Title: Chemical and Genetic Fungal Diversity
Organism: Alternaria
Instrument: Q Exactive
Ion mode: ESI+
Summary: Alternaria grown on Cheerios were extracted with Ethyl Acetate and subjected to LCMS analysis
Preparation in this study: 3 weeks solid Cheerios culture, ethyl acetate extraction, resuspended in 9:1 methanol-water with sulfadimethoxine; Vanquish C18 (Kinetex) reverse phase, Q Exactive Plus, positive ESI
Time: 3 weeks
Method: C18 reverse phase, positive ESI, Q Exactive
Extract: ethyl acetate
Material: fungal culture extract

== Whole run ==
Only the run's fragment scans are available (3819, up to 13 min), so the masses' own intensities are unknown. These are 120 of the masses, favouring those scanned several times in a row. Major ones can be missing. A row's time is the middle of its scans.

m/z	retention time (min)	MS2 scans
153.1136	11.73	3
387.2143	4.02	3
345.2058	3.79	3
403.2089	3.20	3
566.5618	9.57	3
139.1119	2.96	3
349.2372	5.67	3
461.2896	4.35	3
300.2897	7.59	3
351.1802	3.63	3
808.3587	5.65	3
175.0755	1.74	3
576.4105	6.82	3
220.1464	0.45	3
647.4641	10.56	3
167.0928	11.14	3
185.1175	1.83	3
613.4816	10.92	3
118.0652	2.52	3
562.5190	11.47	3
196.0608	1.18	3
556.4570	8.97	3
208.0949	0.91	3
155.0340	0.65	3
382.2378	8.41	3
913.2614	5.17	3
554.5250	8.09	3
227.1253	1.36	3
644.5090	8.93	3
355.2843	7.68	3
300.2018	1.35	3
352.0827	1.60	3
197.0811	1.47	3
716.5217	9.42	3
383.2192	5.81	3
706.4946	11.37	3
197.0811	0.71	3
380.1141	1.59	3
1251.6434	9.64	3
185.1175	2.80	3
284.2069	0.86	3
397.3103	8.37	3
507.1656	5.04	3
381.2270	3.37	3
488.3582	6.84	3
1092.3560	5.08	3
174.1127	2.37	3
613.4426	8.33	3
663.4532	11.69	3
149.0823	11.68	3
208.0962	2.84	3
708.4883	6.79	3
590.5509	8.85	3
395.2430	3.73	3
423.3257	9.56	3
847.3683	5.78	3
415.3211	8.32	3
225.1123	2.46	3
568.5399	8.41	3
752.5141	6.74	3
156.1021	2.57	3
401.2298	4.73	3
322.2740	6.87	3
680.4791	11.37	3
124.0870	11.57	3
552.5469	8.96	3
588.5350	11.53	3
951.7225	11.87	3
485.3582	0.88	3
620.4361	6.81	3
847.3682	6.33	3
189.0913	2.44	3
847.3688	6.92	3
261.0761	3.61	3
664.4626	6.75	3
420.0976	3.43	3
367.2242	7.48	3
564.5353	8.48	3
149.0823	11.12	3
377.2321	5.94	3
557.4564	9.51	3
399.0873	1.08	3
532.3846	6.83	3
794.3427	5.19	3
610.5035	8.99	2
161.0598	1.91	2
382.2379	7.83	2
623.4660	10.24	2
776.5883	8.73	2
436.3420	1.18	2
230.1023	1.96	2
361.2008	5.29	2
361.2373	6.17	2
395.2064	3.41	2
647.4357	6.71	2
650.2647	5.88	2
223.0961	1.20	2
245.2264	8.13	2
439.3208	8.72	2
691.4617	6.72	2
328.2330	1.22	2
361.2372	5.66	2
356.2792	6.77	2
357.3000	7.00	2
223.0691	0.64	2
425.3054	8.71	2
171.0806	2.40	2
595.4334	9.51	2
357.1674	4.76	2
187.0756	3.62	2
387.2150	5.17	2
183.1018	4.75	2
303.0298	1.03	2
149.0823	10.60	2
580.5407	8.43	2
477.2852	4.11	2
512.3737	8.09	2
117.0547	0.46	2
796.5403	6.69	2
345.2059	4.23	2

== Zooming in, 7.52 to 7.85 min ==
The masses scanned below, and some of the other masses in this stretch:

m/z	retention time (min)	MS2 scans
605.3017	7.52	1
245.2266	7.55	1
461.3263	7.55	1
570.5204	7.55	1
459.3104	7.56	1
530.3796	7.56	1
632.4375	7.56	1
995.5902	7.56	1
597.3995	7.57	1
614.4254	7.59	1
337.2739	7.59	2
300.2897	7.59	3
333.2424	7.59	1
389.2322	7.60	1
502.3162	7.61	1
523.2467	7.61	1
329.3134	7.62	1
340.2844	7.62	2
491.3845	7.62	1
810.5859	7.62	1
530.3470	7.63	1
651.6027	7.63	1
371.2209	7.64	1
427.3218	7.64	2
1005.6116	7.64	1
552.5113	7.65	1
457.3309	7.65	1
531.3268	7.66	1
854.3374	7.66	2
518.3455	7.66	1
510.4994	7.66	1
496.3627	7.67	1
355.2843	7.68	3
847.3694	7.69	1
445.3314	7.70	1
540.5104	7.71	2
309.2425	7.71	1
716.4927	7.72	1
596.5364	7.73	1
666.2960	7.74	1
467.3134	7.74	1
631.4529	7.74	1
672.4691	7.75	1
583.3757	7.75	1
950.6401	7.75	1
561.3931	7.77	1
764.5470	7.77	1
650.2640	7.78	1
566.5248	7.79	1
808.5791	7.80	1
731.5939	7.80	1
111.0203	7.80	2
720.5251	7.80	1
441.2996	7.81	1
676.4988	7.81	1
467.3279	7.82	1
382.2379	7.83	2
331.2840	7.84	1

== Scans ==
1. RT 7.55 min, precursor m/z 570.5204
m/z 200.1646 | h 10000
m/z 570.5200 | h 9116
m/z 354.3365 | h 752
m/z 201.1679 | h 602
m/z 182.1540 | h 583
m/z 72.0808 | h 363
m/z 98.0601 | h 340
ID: Tentative composition C33H68N3O4+. Another ion of the same compound would help confirm this. Estimated probability 0.54.
Peak assignments:
m/z 182.1540 C11H20NO+
m/z 200.1646 C11H22NO2+
m/z 354.3365 C22H44NO2+
m/z 570.5200 C33H68N3O4+ (precursor)

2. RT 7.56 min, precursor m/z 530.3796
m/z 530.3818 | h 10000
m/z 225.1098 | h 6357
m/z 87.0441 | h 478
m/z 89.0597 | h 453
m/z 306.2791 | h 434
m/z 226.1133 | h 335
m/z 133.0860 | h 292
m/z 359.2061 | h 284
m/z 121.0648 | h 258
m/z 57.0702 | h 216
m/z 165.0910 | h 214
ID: By mass alone: 89.0597 C4H9O2+, 87.0441 C4H7O2+.

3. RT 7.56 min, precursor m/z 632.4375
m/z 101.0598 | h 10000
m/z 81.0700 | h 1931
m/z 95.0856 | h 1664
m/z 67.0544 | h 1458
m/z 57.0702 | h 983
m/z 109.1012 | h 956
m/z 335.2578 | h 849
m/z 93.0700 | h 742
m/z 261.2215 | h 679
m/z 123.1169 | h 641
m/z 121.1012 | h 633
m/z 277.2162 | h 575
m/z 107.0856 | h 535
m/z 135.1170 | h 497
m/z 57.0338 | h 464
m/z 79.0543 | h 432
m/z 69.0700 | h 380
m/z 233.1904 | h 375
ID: Candidate ion formulas, none certain: C33H62NO10+ 0.73. If right, neutral C33H58O10, [M+NH4]+. Assuming C33H62NO10+: assigned product ions: 335.2578 C21H35O3+, 277.2162 C18H29O2+, 261.2215 C18H29O+, 135.1170 C10H15+, 123.1169 C9H15+, 109.1012 C8H13+, 107.0856 C8H11+, 101.0598 C5H9O2+, 95.0856 C7H11+, 93.0700 C7H9+, 81.0700 C6H9+, 79.0543 C6H7+, 67.0544 C5H7+, 57.0702 C4H9+, 57.0338 C3H5O+.

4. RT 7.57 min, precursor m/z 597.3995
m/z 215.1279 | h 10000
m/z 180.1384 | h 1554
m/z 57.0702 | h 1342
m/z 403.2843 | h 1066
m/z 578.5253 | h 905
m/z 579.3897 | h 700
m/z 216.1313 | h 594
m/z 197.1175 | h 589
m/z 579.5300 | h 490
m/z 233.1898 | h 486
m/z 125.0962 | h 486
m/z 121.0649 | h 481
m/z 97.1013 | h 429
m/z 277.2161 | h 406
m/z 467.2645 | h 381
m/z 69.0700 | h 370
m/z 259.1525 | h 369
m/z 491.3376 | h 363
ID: Tentative composition C33H57O9+. Estimated probability 0.59.
Peak assignments:
m/z 57.0702 C4H9+
m/z 97.1013 C7H13+
m/z 121.0649 C8H9O+
m/z 125.0962 C8H13O+
m/z 197.1175 C11H17O3+
m/z 215.1279 C11H19O4+
m/z 233.1898 C16H25O+
m/z 277.2161 C18H29O2+
m/z 403.2843 C25H39O4+
m/z 579.3897 C33H55O8+

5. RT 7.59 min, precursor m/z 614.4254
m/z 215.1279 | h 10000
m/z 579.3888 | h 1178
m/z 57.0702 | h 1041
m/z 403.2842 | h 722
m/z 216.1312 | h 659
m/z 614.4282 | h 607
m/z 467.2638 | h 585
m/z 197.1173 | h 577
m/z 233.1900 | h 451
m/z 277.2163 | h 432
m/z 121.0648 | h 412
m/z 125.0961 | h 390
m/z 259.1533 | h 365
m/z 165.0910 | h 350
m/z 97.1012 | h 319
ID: Neutral losses: H2O + NH3 to 579.3888. By mass alone: 57.0702 C4H9+.

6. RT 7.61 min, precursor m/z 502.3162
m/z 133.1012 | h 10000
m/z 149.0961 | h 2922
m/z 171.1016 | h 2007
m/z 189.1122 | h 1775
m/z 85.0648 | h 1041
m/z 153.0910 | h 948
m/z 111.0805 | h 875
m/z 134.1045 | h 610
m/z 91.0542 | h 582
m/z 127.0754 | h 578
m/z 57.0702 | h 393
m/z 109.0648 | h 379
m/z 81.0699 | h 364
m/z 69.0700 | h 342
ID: C29H40O6, [M+NH4]+: c1(CCC)ccc(C2OC(C(O)CO)C3OC(c4ccc(CCC)cc4)OC(CCC)C3O2)cc1 or an isomer (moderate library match). (Benzenoids > Benzene and substituted derivatives).
Peak assignments:
m/z 85.0648 C5H9O+
m/z 91.0542 C7H7+
m/z 109.0648 C7H9O+
m/z 133.1012 C10H13+
m/z 149.0961 C10H13O+
m/z 153.0910 C9H13O2+
m/z 171.1016 C9H15O3+
m/z 189.1122 C9H17O4+

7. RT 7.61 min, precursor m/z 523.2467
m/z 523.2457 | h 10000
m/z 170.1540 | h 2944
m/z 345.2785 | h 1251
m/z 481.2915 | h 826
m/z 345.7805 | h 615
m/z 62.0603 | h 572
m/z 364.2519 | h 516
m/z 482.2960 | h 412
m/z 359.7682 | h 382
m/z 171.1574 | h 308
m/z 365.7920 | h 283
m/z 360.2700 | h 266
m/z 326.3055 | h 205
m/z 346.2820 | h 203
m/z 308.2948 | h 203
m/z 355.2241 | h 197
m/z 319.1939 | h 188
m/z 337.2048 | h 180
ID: Elutes with scan 6, and the two masses fit one molecule, C29H40O6, as [M+NH4]+ there and [M+K]+ here. So this ion is probably C29H40KO6+.

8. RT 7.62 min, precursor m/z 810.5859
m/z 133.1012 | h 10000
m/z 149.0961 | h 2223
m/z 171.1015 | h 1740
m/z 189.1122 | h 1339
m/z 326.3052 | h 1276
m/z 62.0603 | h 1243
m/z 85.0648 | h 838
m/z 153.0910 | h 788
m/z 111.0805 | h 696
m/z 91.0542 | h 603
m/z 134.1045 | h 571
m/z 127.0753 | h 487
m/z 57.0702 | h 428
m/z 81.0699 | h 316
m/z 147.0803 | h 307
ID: By mass alone: 171.1015 C9H15O3+, 149.0961 C10H13O+, 133.1012 C10H13+, 111.0805 C7H11O+, 91.0542 C7H7+, 85.0648 C5H9O+, 62.0603 C2H8NO+.

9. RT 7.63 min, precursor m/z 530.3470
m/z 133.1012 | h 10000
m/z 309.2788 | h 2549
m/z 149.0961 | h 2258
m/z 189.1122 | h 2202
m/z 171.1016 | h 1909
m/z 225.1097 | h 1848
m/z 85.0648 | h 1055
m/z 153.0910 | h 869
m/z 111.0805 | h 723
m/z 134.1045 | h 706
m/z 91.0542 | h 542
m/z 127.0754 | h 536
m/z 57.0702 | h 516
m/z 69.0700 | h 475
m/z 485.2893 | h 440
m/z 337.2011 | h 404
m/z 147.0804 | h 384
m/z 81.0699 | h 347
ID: Ion C31H48NO6+, likely [M+NH4]+ of C31H44O6; structure open. Estimated probability 0.87. Likely class: Benzene and substituted derivatives.
Peak assignments:
m/z 57.0702 C4H9+
m/z 69.0700 C5H9+
m/z 85.0648 C5H9O+
m/z 91.0542 C7H7+
m/z 111.0805 C7H11O+
m/z 127.0754 C7H11O2+
m/z 133.1012 C10H13+
m/z 149.0961 C10H13O+
m/z 153.0910 C9H13O2+
m/z 171.1016 C9H15O3+
m/z 189.1122 C9H17O4+
m/z 309.2788 C20H37O2+
m/z 337.2011 C19H29O5+
m/z 485.2893 C29H41O6+

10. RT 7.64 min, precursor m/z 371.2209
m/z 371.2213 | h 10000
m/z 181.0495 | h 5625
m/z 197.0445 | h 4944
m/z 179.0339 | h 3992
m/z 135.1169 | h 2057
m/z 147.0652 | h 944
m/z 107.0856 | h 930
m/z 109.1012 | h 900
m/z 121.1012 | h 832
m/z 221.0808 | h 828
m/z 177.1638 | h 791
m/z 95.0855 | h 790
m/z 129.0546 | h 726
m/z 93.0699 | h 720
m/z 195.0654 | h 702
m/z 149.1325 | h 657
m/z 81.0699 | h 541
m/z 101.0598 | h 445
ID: By mass alone: 149.1325 C11H17+, 147.0652 C6H11O4+, 135.1169 C10H15+, 129.0546 C6H9O3+, 109.1012 C8H13+, 107.0856 C8H11+, 101.0598 C5H9O2+, 95.0855 C7H11+, 93.0699 C7H9+, 81.0699 C6H9+.

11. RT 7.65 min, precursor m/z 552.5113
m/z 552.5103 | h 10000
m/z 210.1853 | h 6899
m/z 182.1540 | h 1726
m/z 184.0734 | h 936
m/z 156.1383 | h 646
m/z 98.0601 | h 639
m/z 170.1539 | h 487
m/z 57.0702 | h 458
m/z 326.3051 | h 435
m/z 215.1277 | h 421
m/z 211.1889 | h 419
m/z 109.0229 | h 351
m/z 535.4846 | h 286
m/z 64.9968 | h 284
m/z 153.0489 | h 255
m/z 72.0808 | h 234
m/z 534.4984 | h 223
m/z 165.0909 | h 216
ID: Tentative composition C33H66N3O3+. This scan alone may not settle the call. Estimated probability 0.64.
Peak assignments:
m/z 57.0702 C4H9+
m/z 98.0601 C5H8NO+
m/z 156.1383 C9H18NO+
m/z 170.1539 C10H20NO+
m/z 182.1540 C11H20NO+
m/z 210.1853 C13H24NO+
m/z 326.3051 C20H40NO2+
m/z 535.4846 C33H63N2O3+
m/z 552.5103 C33H66N3O3+ (precursor)

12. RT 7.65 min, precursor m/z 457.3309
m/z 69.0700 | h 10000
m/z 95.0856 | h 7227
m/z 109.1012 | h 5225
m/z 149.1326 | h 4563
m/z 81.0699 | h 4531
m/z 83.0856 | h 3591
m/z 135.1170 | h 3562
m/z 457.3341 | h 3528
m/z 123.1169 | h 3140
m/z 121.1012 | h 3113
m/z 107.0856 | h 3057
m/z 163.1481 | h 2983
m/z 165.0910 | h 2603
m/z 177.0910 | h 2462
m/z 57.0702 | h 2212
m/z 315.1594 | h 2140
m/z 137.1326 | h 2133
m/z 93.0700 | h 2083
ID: By mass alone: 163.1481 C12H19+, 149.1326 C11H17+, 137.1326 C10H17+, 135.1170 C10H15+, 123.1169 C9H15+, 109.1012 C8H13+, 107.0856 C8H11+, 95.0856 C7H11+, 93.0700 C7H9+, 83.0856 C6H11+, 81.0699 C6H9+, 69.0700 C5H9+, 57.0702 C4H9+.

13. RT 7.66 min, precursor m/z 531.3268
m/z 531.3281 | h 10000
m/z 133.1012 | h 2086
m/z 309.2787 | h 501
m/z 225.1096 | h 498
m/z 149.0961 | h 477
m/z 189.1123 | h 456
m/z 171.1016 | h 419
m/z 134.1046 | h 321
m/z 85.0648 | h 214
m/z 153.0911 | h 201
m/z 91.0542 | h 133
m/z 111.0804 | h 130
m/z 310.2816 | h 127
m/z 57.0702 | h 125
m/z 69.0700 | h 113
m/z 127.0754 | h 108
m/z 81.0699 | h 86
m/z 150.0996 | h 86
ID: By mass alone: 171.1016 C9H15O3+, 153.0911 C9H13O2+, 149.0961 C10H13O+, 133.1012 C10H13+, 127.0754 C7H11O2+, 111.0804 C7H11O+, 91.0542 C7H7+, 85.0648 C5H9O+, 69.0700 C5H9+, 57.0702 C4H9+. Candidate ion formulas, none certain: C26H47N2O9+ 0.14.

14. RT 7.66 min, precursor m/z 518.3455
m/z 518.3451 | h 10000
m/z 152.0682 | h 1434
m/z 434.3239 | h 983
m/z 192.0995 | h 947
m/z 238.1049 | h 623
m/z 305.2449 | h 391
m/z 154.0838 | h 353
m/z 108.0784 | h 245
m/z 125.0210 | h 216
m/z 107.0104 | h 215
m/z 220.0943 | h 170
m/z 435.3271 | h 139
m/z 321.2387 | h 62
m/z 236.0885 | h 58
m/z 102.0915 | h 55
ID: Ion C28H49NNaO6+, likely [M+Na]+ of C28H49NO6; structure open. Estimated probability 0.86.
Peak assignments:
m/z 107.0104 C4H4NaO2+
m/z 108.0784 C5H11NNa+
m/z 125.0210 C4H6NaO3+
m/z 152.0682 C6H11NNaO2+
m/z 154.0838 C6H13NNaO2+
m/z 192.0995 C9H15NNaO2+
m/z 220.0943 C10H15NNaO3+
m/z 236.0885 C10H15NNaO4+
m/z 238.1049 C10H17NNaO4+
m/z 305.2449 C18H34NaO2+
m/z 434.3239 C24H45NNaO4+
m/z 518.3451 C28H49NNaO6+ (precursor)

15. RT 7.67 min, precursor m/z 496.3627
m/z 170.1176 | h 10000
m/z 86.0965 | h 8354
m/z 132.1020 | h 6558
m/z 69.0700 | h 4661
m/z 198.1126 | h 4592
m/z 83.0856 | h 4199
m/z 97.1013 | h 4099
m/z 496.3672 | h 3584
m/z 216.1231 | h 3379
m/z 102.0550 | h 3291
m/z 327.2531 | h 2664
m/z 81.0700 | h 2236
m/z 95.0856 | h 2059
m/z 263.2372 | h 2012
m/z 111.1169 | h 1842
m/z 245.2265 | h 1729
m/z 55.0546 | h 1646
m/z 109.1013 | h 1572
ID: Comes out with scan 14, and together they fit one molecule, C28H49NO6, as [M+Na]+ there and [M+H]+ here. That would make the ion C28H50NO6+.
Peak assignments:
m/z 55.0546 C4H7+
m/z 69.0700 C5H9+
m/z 81.0700 C6H9+
m/z 83.0856 C6H11+
m/z 86.0965 C5H12N+
m/z 95.0856 C7H11+
m/z 97.1013 C7H13+
m/z 102.0550 C4H8NO2+
m/z 109.1013 C8H13+
m/z 111.1169 C8H15+
m/z 132.1020 C6H14NO2+
m/z 170.1176 C9H16NO2+
m/z 198.1126 C10H16NO3+
m/z 216.1231 C10H18NO4+
m/z 245.2265 C18H29+
m/z 263.2372 C18H31O+
m/z 327.2531 C19H35O4+
m/z 496.3672 C28H50NO6+ (precursor)

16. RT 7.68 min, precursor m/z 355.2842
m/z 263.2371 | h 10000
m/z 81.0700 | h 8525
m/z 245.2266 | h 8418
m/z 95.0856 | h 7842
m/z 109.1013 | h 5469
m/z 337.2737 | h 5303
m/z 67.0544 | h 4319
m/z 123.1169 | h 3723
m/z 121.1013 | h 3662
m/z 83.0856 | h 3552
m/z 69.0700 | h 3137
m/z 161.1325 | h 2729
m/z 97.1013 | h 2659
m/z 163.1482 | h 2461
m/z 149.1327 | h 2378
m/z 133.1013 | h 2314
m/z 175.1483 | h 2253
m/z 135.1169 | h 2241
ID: Ion C21H39O4+, likely [M+H]+ of C21H38O4; structure open. Estimated probability 0.97.
Peak assignments:
m/z 67.0544 C5H7+
m/z 69.0700 C5H9+
m/z 81.0700 C6H9+
m/z 83.0856 C6H11+
m/z 95.0856 C7H11+
m/z 97.1013 C7H13+
m/z 109.1013 C8H13+
m/z 123.1169 C9H15+
m/z 133.1013 C10H13+
m/z 135.1169 C10H15+
m/z 149.1327 C11H17+
m/z 161.1325 C12H17+
m/z 163.1482 C12H19+
m/z 175.1483 C13H19+
m/z 245.2266 C18H29+
m/z 263.2371 C18H31O+
m/z 337.2737 C21H37O3+

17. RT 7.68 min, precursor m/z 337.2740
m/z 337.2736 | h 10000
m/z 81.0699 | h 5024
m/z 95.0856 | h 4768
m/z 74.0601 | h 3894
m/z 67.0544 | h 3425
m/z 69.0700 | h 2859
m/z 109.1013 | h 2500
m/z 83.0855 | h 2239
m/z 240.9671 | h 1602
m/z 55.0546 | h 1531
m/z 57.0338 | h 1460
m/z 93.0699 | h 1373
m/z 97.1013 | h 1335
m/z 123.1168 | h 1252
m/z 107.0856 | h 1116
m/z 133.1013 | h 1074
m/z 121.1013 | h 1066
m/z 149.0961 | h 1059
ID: Tentatively the lipid MG 18:2 (C21H38O4, [M+H-H2O]+). Estimated probability 0.69.
Peak assignments:
m/z 55.0546 C4H7+
m/z 57.0338 C3H5O+
m/z 67.0544 C5H7+
m/z 69.0700 C5H9+
m/z 81.0699 C6H9+
m/z 83.0855 C6H11+
m/z 93.0699 C7H9+
m/z 95.0856 C7H11+
m/z 97.1013 C7H13+
m/z 107.0856 C8H11+
m/z 109.1013 C8H13+
m/z 123.1168 C9H15+
m/z 133.1013 C10H13+
m/z 149.0961 C10H13O+
m/z 337.2736 C21H37O3+ (precursor)

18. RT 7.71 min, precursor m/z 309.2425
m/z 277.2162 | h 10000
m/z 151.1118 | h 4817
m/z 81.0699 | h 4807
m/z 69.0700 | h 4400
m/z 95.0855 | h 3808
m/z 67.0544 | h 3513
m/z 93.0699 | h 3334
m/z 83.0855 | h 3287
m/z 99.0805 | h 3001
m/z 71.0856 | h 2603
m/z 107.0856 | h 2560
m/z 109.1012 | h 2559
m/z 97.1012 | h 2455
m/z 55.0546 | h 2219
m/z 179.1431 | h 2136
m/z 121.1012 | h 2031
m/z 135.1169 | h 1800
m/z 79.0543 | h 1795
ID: Probably FA 18:3;O methyl ester, C19H32O3, as [M+H]+. Estimated probability 0.74.
Peak assignments:
m/z 55.0546 C4H7+
m/z 67.0544 C5H7+
m/z 69.0700 C5H9+
m/z 71.0856 C5H11+
m/z 79.0543 C6H7+
m/z 81.0699 C6H9+
m/z 83.0855 C6H11+
m/z 93.0699 C7H9+
m/z 95.0855 C7H11+
m/z 97.1012 C7H13+
m/z 99.0805 C6H11O+
m/z 107.0856 C8H11+
m/z 109.1012 C8H13+
m/z 135.1169 C10H15+
m/z 151.1118 C10H15O+
m/z 179.1431 C12H19O+
m/z 277.2162 C18H29O2+

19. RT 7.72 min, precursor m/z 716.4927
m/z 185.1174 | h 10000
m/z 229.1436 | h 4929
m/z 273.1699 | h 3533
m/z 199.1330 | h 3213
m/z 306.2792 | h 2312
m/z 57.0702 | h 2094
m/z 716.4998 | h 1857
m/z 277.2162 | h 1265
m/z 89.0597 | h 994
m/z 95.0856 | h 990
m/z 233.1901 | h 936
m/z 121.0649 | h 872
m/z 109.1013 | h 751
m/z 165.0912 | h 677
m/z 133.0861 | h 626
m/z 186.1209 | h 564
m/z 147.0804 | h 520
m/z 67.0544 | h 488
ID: By mass alone: 165.0912 C10H13O2+, 133.0861 C6H13O3+, 121.0649 C8H9O+, 109.1013 C8H13+, 95.0856 C7H11+, 89.0597 C4H9O2+, 57.0702 C4H9+. Candidate ion formulas, none certain: C38H70NO11+ 0.17.

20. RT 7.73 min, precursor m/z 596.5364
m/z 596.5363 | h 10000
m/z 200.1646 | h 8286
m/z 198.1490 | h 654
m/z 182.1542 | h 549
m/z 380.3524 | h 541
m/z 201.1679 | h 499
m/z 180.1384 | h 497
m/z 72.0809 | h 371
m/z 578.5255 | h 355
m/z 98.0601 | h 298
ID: Candidate ion formulas, none certain: C35H70N3O4+ 0.38.

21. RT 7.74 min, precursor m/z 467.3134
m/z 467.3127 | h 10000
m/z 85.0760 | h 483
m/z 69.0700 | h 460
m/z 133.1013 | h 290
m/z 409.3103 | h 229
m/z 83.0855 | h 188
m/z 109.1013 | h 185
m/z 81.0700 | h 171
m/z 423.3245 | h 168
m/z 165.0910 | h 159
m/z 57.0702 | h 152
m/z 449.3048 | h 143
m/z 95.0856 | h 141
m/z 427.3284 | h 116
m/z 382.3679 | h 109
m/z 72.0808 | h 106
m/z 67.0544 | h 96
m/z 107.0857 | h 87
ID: Neutral losses: CO2 to 423.3245. By mass alone: 133.1013 C10H13+, 109.1013 C8H13+, 107.0857 C8H11+, 95.0856 C7H11+, 85.0760 C4H9N2+, 83.0855 C6H11+, 81.0700 C6H9+, 72.0808 C4H10N+, 69.0700 C5H9+, 67.0544 C5H7+, 57.0702 C4H9+.

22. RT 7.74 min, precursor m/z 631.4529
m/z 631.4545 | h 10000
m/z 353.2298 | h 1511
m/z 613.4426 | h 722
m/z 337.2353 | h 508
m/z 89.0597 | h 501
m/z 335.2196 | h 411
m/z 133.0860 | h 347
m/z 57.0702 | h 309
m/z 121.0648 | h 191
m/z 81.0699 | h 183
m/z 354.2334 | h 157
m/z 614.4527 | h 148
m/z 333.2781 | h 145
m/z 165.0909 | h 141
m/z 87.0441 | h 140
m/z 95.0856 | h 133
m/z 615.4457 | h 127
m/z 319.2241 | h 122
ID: Ion C36H64NaO7+, likely [M+Na]+ of C36H64O7; structure open. This scan alone may not settle the call. Estimated probability 0.84.
Peak assignments:
m/z 57.0702 C4H9+
m/z 81.0699 C6H9+
m/z 87.0441 C4H7O2+
m/z 95.0856 C7H11+
m/z 121.0648 C8H9O+
m/z 165.0909 C10H13O2+
m/z 319.2241 C18H32NaO3+
m/z 333.2781 C22H37O2+
m/z 335.2196 C18H32NaO4+
m/z 337.2353 C18H34NaO4+
m/z 353.2298 C18H34NaO5+
m/z 613.4426 C36H62NaO6+
m/z 631.4545 C36H64NaO7+ (precursor)

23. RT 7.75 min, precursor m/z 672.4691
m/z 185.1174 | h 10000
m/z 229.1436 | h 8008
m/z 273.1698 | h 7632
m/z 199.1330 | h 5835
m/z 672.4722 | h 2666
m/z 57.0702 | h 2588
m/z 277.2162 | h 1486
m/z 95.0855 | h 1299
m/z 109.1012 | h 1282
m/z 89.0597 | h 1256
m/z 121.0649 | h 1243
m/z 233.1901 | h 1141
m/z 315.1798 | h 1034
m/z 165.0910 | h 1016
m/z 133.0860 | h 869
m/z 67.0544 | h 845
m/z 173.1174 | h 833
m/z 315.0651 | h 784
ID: Candidate ion formulas, none certain: C36H66NO10+ 0.53. If right, neutral C36H62O10, [M+NH4]+. Assuming C36H66NO10+: peaks explained: 315.1798 C16H27O6+, 277.2162 C18H29O2+, 273.1698 C14H25O5+, 233.1901 C16H25O+, 229.1436 C12H21O4+, 199.1330 C11H19O3+, 185.1174 C10H17O3+, 173.1174 C9H17O3+, 165.0910 C10H13O2+, 121.0649 C8H9O+, 109.1012 C8H13+, 95.0855 C7H11+, 67.0544 C5H7+, 57.0702 C4H9+.

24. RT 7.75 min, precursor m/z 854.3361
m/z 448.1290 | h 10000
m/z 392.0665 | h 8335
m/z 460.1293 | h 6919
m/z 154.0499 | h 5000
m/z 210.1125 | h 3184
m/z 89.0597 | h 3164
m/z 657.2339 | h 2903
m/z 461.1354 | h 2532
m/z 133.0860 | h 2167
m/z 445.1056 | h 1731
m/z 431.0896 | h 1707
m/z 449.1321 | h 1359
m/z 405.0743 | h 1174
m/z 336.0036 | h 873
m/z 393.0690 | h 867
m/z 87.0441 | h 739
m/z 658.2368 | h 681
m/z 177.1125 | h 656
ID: By mass alone: 154.0499 C7H8NO3+, 133.0860 C6H13O3+, 89.0597 C4H9O2+, 87.0441 C4H7O2+. Often a marker: 133.0860 (polyethylene glycol unit), 89.0597 (polyethylene glycol unit); isomers are possible.

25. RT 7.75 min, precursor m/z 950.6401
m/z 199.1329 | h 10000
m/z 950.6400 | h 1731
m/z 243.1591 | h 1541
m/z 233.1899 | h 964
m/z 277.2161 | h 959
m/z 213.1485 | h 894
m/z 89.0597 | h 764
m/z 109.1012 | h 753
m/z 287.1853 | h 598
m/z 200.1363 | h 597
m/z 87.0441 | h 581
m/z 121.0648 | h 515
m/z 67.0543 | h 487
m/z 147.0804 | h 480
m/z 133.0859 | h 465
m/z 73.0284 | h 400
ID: By mass alone: 121.0648 C8H9O+, 109.1012 C8H13+, 89.0597 C4H9O2+, 87.0441 C4H7O2+.

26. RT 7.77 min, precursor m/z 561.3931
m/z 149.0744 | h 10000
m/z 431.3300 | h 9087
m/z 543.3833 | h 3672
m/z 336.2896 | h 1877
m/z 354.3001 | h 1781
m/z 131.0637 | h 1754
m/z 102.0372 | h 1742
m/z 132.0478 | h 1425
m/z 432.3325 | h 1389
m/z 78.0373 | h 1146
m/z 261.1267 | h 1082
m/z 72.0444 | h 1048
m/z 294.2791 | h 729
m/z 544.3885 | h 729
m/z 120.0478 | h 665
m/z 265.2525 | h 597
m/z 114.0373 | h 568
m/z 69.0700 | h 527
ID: Ion C29H57N2O6S+, likely [M+H]+ of C29H56N2O6S; structure open. Another ion of the same compound would help confirm this. Estimated probability 0.92.
Peak assignments:
m/z 69.0700 C5H9+
m/z 72.0444 C3H6NO+
m/z 78.0373 C2H8NS+
m/z 102.0372 C4H8NS+
m/z 114.0373 C5H8NS+
m/z 120.0478 C4H10NOS+
m/z 131.0637 C5H11N2S+
m/z 132.0478 C5H10NOS+
m/z 149.0744 C5H13N2OS+
m/z 265.2525 C18H33O+
m/z 294.2791 C19H36NO+
m/z 336.2896 C21H38NO2+
m/z 354.3001 C21H40NO3+
m/z 431.3300 C23H47N2O3S+
m/z 543.3833 C29H55N2O5S+

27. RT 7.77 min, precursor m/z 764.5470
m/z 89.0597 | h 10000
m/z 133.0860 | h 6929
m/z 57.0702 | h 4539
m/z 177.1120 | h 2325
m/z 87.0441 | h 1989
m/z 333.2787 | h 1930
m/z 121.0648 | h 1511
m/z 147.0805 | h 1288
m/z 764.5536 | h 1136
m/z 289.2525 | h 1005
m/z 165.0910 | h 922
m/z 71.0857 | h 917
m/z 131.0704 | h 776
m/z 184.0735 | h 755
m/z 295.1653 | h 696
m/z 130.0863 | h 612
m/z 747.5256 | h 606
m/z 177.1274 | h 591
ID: By mass alone: 133.0860 C6H13O3+, 131.0704 C6H11O3+, 130.0863 C6H12NO2+, 121.0648 C8H9O+, 89.0597 C4H9O2+, 87.0441 C4H7O2+, 71.0857 C5H11+, 57.0702 C4H9+. Often a marker: 133.0860 (polyethylene glycol unit), 89.0597 (polyethylene glycol unit); isomers are possible.

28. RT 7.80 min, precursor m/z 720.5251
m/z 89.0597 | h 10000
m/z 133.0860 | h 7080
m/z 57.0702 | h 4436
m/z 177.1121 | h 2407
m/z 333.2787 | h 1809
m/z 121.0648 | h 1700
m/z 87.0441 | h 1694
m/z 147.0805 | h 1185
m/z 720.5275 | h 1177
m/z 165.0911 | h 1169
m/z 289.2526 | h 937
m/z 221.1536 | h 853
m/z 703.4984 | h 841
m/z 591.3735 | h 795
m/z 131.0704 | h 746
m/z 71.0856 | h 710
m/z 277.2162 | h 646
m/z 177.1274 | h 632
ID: Composition C38H74NO11+; not identified further. Estimated probability 0.94. Likely class: Benzene and substituted derivatives.
Peak assignments:
m/z 57.0702 C4H9+
m/z 71.0856 C5H11+
m/z 87.0441 C4H7O2+
m/z 121.0648 C8H9O+
m/z 131.0704 C6H11O3+
m/z 147.0805 C10H11O+
m/z 165.0911 C10H13O2+
m/z 177.1274 C12H17O+
m/z 221.1536 C14H21O2+
m/z 277.2162 C18H29O2+
m/z 289.2526 C20H33O+
m/z 333.2787 C22H37O2+
m/z 591.3735 C30H55O11+
m/z 703.4984 C38H71O11+
m/z 720.5275 C38H74NO11+ (precursor)

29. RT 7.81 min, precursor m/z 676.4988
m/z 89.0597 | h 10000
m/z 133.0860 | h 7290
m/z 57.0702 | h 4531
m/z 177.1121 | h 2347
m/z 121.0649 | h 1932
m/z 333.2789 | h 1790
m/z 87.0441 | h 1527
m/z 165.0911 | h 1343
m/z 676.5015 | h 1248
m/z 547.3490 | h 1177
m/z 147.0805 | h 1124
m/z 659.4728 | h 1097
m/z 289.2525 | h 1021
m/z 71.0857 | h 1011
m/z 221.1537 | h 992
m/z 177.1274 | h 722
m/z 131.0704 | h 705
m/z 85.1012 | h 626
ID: Composition C36H70NO10+; not identified further. Estimated probability 0.96. Likely class: Phenol ethers.
Peak assignments:
m/z 57.0702 C4H9+
m/z 71.0857 C5H11+
m/z 85.1012 C6H13+
m/z 87.0441 C4H7O2+
m/z 121.0649 C8H9O+
m/z 131.0704 C6H11O3+
m/z 147.0805 C10H11O+
m/z 165.0911 C10H13O2+
m/z 177.1274 C12H17O+
m/z 221.1537 C14H21O2+
m/z 289.2525 C20H33O+
m/z 333.2789 C22H37O2+
m/z 547.3490 C28H51O10+
m/z 659.4728 C36H67O10+
m/z 676.5015 C36H70NO10+ (precursor)

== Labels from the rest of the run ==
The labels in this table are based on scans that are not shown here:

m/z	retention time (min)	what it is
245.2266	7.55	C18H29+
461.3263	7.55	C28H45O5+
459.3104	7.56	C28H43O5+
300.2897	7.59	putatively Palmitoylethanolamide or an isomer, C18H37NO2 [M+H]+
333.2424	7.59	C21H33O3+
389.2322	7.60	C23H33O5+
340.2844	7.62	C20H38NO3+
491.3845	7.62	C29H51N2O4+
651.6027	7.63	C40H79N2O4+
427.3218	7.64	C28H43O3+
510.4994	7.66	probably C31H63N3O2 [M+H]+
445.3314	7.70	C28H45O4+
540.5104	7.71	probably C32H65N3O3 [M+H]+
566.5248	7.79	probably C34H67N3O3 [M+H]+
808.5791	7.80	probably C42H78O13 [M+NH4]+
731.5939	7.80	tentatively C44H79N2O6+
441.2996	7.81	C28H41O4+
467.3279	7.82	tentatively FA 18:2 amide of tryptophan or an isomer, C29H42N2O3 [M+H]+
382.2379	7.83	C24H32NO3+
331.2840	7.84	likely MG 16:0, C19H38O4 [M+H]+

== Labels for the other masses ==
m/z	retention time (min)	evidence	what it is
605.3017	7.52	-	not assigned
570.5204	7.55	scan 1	tentatively C33H68N3O4+
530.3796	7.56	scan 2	not assigned
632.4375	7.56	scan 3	not assigned
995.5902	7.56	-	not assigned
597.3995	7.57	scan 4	tentatively C33H57O9+
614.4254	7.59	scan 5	not assigned
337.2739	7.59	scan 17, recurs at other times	tentatively MG 18:2, C21H38O4 [M+H-H2O]+ (perhaps background, or a peak's tail)
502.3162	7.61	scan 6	tentatively CCCc1ccc(C2OC(C(O)CO)C3OC(c4ccc(CCC)cc4)OC(CCC)C3O2)cc1 or an isomer, C29H40O6 [M+NH4]+
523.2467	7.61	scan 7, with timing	probably [M+K]+ of the molecule that gives 502.3162 (C29H40O6)
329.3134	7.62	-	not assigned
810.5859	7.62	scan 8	not assigned
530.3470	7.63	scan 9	probably C31H44O6 [M+NH4]+
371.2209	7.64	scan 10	not assigned
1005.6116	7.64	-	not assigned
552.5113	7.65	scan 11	tentatively C33H66N3O3+
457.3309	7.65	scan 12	not assigned
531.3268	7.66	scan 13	not assigned
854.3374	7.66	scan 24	not assigned
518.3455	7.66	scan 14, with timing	probably [M+Na]+ of the molecule that gives 496.3627 (C28H49NO6)
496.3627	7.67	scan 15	probably C28H49NO6 [M+H]+
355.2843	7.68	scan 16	probably C21H38O4 [M+H]+
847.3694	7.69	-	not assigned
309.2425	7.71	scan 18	likely FA 18:3;O methyl ester, C19H32O3 [M+H]+
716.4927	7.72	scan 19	not assigned
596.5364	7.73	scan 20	not assigned
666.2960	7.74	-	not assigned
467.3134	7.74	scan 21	not assigned
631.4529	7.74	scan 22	probably C36H64O7 [M+Na]+
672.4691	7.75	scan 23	not assigned
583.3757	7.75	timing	probably [M+Na]+ of the molecule that gives 561.3931 (C29H56N2O6S)
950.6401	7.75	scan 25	not assigned
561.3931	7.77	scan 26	probably C29H56N2O6S [M+H]+
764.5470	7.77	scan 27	not assigned
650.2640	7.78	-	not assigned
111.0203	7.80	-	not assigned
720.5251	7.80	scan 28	C38H74NO11+
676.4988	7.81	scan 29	C36H70NO10+

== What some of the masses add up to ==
- At 7.61 min, 2 masses probably come from one molecule, tentatively CCCc1ccc(C2OC(C(O)CO)C3OC(c4ccc(CCC)cc4)OC(CCC)C3O2)cc1 or an isomer (C29H40O6): 502.3162 [M+NH4]+ and 523.2467 [M+K]+.
- At 7.67 min, 2 masses probably come from one molecule, C28H49NO6: 496.3627 [M+H]+ and 518.3455 [M+Na]+.
- At 7.77 min, 2 masses probably come from one molecule, C29H56N2O6S: 561.3931 [M+H]+ and 583.3757 [M+Na]+.